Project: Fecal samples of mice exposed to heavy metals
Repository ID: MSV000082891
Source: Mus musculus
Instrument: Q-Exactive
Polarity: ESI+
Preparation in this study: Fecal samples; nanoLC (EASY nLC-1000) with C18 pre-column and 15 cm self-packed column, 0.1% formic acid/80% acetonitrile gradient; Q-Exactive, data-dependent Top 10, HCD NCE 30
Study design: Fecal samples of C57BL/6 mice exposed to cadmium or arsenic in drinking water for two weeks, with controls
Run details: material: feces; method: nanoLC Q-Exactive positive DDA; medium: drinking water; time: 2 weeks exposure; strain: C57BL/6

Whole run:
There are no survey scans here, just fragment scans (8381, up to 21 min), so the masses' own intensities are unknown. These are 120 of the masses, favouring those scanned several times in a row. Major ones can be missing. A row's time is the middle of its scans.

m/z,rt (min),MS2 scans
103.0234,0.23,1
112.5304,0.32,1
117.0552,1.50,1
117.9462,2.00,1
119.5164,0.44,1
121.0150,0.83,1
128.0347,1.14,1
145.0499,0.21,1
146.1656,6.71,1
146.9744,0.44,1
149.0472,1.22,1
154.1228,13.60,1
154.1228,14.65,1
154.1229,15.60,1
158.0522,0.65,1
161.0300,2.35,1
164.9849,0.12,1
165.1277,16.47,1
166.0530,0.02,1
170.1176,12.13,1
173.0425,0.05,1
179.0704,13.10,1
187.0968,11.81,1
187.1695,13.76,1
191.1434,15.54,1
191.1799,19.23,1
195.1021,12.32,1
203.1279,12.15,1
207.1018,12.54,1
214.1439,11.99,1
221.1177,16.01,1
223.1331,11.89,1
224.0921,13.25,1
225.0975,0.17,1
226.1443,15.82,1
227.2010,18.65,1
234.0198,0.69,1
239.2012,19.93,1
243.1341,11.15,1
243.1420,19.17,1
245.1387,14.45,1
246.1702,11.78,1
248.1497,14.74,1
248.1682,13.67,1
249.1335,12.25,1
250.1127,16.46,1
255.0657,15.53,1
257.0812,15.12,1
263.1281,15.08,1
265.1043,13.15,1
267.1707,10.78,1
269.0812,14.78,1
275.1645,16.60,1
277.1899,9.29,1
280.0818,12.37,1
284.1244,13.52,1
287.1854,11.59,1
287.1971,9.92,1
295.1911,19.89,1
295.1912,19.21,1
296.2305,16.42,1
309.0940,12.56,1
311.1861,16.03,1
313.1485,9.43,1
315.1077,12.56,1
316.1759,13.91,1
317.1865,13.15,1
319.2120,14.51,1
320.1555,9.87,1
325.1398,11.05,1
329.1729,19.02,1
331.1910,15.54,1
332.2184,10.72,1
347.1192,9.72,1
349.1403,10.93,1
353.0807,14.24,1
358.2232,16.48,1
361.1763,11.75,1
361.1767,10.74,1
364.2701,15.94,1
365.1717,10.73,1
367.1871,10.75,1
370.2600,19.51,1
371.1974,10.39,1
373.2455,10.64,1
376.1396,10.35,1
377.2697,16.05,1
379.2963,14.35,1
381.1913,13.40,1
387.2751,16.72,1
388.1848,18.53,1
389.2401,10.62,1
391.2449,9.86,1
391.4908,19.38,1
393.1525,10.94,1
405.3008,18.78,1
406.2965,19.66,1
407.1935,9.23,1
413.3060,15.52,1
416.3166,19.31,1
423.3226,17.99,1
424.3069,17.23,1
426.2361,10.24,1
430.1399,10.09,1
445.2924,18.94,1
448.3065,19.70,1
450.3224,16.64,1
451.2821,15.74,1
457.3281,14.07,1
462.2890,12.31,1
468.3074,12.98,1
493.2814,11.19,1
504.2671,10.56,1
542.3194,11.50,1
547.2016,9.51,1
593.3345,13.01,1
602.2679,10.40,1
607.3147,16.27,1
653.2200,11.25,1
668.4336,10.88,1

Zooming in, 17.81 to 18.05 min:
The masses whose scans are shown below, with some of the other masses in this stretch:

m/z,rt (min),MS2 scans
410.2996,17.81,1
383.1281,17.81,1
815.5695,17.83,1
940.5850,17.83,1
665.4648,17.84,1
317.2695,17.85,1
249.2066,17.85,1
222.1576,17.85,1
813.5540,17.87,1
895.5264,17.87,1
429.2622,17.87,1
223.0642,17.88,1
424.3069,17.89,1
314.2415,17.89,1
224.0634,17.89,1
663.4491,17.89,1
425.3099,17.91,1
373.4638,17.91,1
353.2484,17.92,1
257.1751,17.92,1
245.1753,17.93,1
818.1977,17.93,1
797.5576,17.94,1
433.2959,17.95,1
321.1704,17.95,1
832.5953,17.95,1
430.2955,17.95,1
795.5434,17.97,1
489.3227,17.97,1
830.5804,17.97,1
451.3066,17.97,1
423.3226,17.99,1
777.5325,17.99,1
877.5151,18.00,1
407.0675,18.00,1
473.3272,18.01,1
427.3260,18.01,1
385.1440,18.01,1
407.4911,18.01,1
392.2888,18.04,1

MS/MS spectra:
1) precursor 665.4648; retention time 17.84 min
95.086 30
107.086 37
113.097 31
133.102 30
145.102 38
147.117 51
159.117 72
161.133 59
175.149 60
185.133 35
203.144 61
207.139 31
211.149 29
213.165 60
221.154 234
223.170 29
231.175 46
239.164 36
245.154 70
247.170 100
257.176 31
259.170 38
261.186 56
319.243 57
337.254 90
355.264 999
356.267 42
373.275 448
Ion formula probably C38H65O9+.
Peaks: m/z 147.117 C11H15+ | m/z 159.117 C12H15+ | m/z 161.133 C12H17+ | m/z 175.149 C13H19+ | m/z 203.144 C14H19O+ | m/z 213.165 C16H21+ | m/z 221.154 C14H21O2+ | m/z 231.175 C16H23O+ | m/z 245.154 C16H21O2+ | m/z 247.170 C16H23O2+ | m/z 261.186 C17H25O2+ | m/z 319.243 C24H31+ | m/z 337.254 C24H33O+ | m/z 355.264 C24H35O2+ | m/z 373.275 C24H37O3+

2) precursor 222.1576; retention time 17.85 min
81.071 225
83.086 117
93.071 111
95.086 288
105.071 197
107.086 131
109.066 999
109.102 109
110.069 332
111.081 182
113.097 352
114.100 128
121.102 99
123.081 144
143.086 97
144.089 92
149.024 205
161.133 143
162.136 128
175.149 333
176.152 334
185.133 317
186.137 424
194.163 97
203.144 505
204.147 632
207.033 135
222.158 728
Ion formula probably C14H21O2+. The selected precursor is its M+1 isotope peak.

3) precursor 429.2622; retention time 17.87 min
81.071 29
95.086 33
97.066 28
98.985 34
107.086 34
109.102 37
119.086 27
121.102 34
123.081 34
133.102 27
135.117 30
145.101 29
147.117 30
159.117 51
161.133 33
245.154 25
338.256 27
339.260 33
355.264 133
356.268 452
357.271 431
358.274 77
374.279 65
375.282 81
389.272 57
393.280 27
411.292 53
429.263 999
C24H38NaO5+; most likely C24H38O5 as [M+Na]+. No structure assigned.

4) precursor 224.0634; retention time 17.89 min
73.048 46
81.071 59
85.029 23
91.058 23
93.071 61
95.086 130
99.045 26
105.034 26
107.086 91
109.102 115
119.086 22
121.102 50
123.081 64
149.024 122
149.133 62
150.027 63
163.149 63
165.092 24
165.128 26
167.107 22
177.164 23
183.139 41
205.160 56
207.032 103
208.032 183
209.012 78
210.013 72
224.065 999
Fragments with one fitting formula: 99.045 C5H7O2+, 85.029 C4H5O2+.

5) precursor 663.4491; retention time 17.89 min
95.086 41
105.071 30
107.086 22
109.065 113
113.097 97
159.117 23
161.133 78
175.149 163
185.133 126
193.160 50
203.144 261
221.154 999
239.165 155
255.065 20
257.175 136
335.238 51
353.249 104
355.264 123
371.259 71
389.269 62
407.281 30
Formula candidates: C38H63O9+, score 0.70. The first would be C38H62O9 as [M+H]+. Assuming C38H63O9+: assigned product ions: 389.269 C24H37O4+, 371.259 C24H35O3+, 355.264 C24H35O2+, 353.249 C24H33O2+, 335.238 C24H31O+, 257.175 C14H25O4+, 239.165 C14H23O3+, 221.154 C14H21O2+, 203.144 C14H19O+, 193.160 C13H21O+, 185.133 C14H17+, 175.149 C13H19+, 161.133 C12H17+, 113.097 C7H13O+, 109.065 C7H9O+, 95.086 C7H11+.

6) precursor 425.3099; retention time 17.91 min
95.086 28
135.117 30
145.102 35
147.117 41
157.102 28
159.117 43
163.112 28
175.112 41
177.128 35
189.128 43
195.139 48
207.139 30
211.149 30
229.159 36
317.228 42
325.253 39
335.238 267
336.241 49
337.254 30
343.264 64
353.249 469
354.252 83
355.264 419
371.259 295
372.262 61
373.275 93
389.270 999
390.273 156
[M+NH4]+ of C24H38O5; a weak lead is CC(CCC(=O)O)C1CCC2C3C(=O)C(O)C4CC(O)CCC4(C)C3CCC12C or something close to it. Class: Steroids and steroid derivatives. The selected precursor is its M+1 isotope peak.

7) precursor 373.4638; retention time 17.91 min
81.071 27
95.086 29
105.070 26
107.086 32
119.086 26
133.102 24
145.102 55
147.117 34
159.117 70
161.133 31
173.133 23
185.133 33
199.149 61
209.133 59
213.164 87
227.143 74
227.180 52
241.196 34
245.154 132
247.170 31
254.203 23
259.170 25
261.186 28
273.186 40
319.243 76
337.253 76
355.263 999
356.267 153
Fragments with one fitting formula: 159.117 C12H15+, 145.102 C11H13+.

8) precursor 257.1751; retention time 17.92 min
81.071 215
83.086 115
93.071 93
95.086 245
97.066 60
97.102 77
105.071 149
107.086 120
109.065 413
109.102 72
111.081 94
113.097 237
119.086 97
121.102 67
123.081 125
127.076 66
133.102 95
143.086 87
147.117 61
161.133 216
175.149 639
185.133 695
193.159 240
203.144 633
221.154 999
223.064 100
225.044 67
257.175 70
A weak lead: FA 14:2;O2, C14H24O4, [M+H]+.
Peaks: m/z 81.071 C6H9+ (C8H16O4 lost) | m/z 83.086 C6H11+ (C8H14O4 lost) | m/z 93.071 C7H9+ (C7H16O4 lost) | m/z 95.086 C7H11+ (C7H14O4 lost) | m/z 97.066 C6H9O+ (C8H16O3 lost) | m/z 97.102 C7H13+ (C7H12O4 lost) | m/z 105.071 C8H9+ | m/z 107.086 C8H11+ (C6H14O4 lost) | m/z 109.065 C7H9O+ (C7H16O3 lost) | m/z 109.102 C8H13+ (C6H12O4 lost) | m/z 111.081 C7H11O+ (C7H14O3 lost) | m/z 113.097 C7H13O+ (C7H12O3 lost) | m/z 119.086 C9H11+ | m/z 121.102 C9H13+ (C5H12O4 lost) | m/z 123.081 C8H11O+ (C6H14O3 lost) | m/z 127.076 C7H11O2+ (C7H14O2 lost) | m/z 133.102 C10H13+ | m/z 143.086 C11H11+ | m/z 147.117 C11H15+ | m/z 161.133 C12H17+ | m/z 175.149 C13H19+ | m/z 185.133 C14H17+ | m/z 193.159 C13H21O+ (CH2O2 + H2O lost) | m/z 203.144 C14H19O+ (3 H2O lost) | m/z 221.154 C14H21O2+ (2 H2O lost) | m/z 257.175 C14H25O4+ (precursor)

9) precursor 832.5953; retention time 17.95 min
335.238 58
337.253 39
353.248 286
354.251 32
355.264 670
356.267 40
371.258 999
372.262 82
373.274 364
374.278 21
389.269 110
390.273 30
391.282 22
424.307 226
Ion formula probably C48H82NO10+.

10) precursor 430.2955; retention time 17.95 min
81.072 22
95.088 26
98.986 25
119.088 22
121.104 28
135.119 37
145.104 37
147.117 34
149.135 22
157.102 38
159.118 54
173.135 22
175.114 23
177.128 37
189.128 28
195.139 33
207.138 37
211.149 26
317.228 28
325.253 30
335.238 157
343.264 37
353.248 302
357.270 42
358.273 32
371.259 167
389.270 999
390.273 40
Ion formula probably C26H40NO4+. Another ion of the same compound would help confirm this.
Peaks: m/z 159.118 C12H15+ | m/z 335.238 C24H31O+ | m/z 353.248 C24H33O2+ (C2H7NO2 lost) | m/z 371.259 C24H35O3+ (C2H5NO lost) | m/z 389.270 C24H37O4+ (C2H3N lost)

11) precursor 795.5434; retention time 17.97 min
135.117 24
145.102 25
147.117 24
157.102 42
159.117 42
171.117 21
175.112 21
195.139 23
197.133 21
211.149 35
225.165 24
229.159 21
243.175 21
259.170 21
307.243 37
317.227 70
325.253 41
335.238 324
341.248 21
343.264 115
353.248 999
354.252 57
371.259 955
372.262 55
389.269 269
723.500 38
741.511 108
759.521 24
Ion formula probably C48H75O9+. Another ion of the same compound would help confirm this.
Peaks: m/z 157.102 C12H13+ | m/z 159.117 C12H15+ | m/z 317.227 C24H29+ | m/z 335.238 C24H31O+ | m/z 343.264 C23H35O2+ | m/z 353.248 C24H33O2+ | m/z 371.259 C24H35O3+ | m/z 389.269 C24H37O4+ | m/z 741.511 C48H69O6+ (3 H2O lost)

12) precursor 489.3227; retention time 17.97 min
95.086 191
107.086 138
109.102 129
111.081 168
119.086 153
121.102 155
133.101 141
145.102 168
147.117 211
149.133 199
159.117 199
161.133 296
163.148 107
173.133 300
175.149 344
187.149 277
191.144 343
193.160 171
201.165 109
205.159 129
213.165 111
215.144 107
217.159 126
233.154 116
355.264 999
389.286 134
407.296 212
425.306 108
C29H45O6+; most likely C29H44O6 as [M+H]+. No structure assigned.
Chance of each structure for C29H44O6 [M+H]+: CC1(C)CCC2(C(=O)O)CCC3=C(CCC4C3(C)CCC3C4(C)CC(O)C(O)C3(C)C(=O)O)C2C1 15% | not listed 85%
Peaks: m/z 95.086 C7H11+ | m/z 107.086 C8H11+ | m/z 109.102 C8H13+ | m/z 111.081 C7H11O+ | m/z 119.086 C9H11+ | m/z 121.102 C9H13+ | m/z 133.101 C10H13+ | m/z 145.102 C11H13+ | m/z 147.117 C11H15+ | m/z 149.133 C11H17+ | m/z 159.117 C12H15+ | m/z 161.133 C12H17+ | m/z 163.148 C12H19+ | m/z 173.133 C13H17+ | m/z 175.149 C13H19+ | m/z 187.149 C14H19+ | m/z 191.144 C13H19O+ | m/z 193.160 C13H21O+ | m/z 201.165 C15H21+ | m/z 205.159 C14H21O+ | m/z 213.165 C16H21+ | m/z 215.144 C15H19O+ | m/z 217.159 C15H21O+ | m/z 233.154 C15H21O2+ | m/z 355.264 C24H35O2+ (C5H10O4 lost) | m/z 389.286 C28H37O+ | m/z 407.296 C28H39O2+ | m/z 425.306 C28H41O3+ (CH2O2 + H2O lost)

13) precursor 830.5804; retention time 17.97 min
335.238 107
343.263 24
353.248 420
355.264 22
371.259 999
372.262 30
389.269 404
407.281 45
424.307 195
Ion formula probably C48H80NO10+. Another ion of the same compound would help confirm this.
Peaks: m/z 335.238 C24H31O+ | m/z 353.248 C24H33O2+ | m/z 389.269 C24H37O4+ | m/z 407.281 C24H39O5+ | m/z 424.307 C24H42NO5+

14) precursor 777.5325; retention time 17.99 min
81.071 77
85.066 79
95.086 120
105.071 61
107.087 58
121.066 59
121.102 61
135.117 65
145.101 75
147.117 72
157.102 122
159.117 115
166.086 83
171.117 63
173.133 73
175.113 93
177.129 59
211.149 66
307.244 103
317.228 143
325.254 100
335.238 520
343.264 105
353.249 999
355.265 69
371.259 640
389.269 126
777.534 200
The ion is C48H73O8+. Class: Steroids and steroid derivatives.
Peaks: m/z 81.071 C6H9+ | m/z 85.066 C5H9O+ | m/z 95.086 C7H11+ | m/z 105.071 C8H9+ | m/z 107.087 C8H11+ | m/z 121.066 C8H9O+ | m/z 121.102 C9H13+ | m/z 135.117 C10H15+ | m/z 145.101 C11H13+ | m/z 147.117 C11H15+ | m/z 157.102 C12H13+ | m/z 159.117 C12H15+ | m/z 171.117 C13H15+ | m/z 173.133 C13H17+ | m/z 175.113 C12H15O+ | m/z 177.129 C12H17O+ | m/z 211.149 C16H19+ | m/z 307.244 C23H31+ | m/z 317.228 C24H29+ | m/z 325.254 C23H33O+ | m/z 335.238 C24H31O+ | m/z 343.264 C23H35O2+ | m/z 353.249 C24H33O2+ | m/z 355.265 C24H35O2+ | m/z 371.259 C24H35O3+ | m/z 389.269 C24H37O4+ | m/z 777.534 C48H73O8+ (precursor)

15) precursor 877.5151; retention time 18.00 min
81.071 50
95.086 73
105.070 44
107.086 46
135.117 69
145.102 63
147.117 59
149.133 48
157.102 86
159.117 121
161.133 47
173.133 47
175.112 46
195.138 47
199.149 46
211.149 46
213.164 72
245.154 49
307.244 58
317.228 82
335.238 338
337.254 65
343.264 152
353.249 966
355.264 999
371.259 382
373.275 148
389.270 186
Fragments with one fitting formula: 159.117 C12H15+, 157.102 C12H13+, 147.117 C11H15+, 145.102 C11H13+, 135.117 C10H15+, 95.086 C7H11+.

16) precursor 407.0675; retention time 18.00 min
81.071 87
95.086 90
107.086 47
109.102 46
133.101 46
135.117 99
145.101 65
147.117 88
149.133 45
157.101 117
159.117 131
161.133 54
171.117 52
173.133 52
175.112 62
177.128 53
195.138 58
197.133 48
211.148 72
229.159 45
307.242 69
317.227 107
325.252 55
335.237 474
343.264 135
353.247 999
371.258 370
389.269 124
Fragments with one fitting formula: 173.133 C13H17+, 147.117 C11H15+, 145.101 C11H13+, 135.117 C10H15+, 95.086 C7H11+, 81.071 C6H9+.

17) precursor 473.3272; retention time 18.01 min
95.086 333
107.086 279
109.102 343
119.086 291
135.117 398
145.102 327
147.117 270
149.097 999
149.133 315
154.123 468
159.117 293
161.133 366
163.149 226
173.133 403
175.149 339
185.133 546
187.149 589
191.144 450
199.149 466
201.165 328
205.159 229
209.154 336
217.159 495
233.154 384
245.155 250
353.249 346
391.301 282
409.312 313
Mass differences fit CH2O2 + H2O to 409.312. Fragments with one fitting formula: 173.133 C13H17+, 163.149 C12H19+, 161.133 C12H17+, 159.117 C12H15+, 149.133 C11H17+, 149.097 C10H13O+, 147.117 C11H15+, 145.102 C11H13+, 135.117 C10H15+, 119.086 C9H11+, 109.102 C8H13+, 107.086 C8H11+, 95.086 C7H11+.

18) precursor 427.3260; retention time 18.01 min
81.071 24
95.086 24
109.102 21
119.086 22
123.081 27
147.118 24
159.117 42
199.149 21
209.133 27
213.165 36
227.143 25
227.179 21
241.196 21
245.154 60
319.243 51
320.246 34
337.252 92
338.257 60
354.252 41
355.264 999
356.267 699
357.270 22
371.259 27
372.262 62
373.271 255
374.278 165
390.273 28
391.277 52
The ion is C24H44NO5+. The selected precursor is its M+1 isotope peak.

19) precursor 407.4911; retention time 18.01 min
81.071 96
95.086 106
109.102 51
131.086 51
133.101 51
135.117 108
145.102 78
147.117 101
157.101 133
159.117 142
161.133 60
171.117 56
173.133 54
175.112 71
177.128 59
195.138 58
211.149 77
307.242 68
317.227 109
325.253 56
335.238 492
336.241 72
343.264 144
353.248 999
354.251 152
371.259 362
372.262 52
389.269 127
Fragments with one fitting formula: 173.133 C13H17+, 171.117 C13H15+, 161.133 C12H17+, 159.117 C12H15+, 157.101 C12H13+, 147.117 C11H15+, 145.102 C11H13+, 135.117 C10H15+, 133.101 C10H13+, 131.086 C10H11+, 109.102 C8H13+, 95.086 C7H11+, 81.071 C6H9+.

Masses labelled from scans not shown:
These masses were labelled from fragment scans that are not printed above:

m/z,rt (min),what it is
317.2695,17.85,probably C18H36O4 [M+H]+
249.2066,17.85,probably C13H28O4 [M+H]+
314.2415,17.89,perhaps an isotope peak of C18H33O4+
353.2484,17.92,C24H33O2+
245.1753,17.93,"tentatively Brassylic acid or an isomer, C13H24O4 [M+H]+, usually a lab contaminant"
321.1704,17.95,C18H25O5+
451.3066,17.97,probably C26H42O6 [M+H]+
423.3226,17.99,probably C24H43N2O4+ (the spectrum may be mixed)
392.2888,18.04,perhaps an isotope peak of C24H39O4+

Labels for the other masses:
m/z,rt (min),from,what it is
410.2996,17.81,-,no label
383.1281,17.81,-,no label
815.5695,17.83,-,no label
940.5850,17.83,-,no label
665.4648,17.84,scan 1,tentatively C38H65O9+
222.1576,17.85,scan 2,perhaps an isotope peak of C14H21O2+
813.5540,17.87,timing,probably [2M+H]+ of the molecule that gives 429.2622 (C24H38O5)
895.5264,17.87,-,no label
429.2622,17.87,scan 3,probably C24H38O5 [M+Na]+
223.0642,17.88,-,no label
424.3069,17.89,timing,probably [M+NH4]+ of the molecule that gives 429.2622 (C24H38O5)
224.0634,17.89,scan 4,no label
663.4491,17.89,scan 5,no label
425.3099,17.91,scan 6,perhaps an isotope peak of C24H42NO5+
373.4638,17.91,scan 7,no label
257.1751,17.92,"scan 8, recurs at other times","tentatively FA 14:2;O2, C14H24O4 [M+H]+ (perhaps background, or a peak's tail)"
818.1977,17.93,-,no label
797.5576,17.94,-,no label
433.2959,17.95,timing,probably [M+H-H2O]+ of the molecule that gives 451.3066 (C26H42O6)
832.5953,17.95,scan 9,tentatively C48H82NO10+
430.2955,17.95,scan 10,tentatively C26H40NO4+
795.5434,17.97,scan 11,tentatively C48H75O9+
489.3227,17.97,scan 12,probably C29H44O6 [M+H]+
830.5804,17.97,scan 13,tentatively C48H80NO10+
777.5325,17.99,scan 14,C48H73O8+
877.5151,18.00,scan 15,no label
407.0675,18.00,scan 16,no label
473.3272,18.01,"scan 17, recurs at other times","no label (perhaps background, or a peak's tail)"
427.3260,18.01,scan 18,perhaps an isotope peak of C24H44NO5+
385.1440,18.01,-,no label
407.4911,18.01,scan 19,no label

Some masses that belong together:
- At 17.87 min, 3 masses probably come from one molecule, C24H38O5: 429.2622 [M+Na]+, 424.3069 [M+NH4]+ and 813.5540 [2M+H]+.
- At 17.97 min, 2 masses probably come from one molecule, C26H42O6: 451.3066 [M+H]+ and 433.2959 [M+H-H2O]+.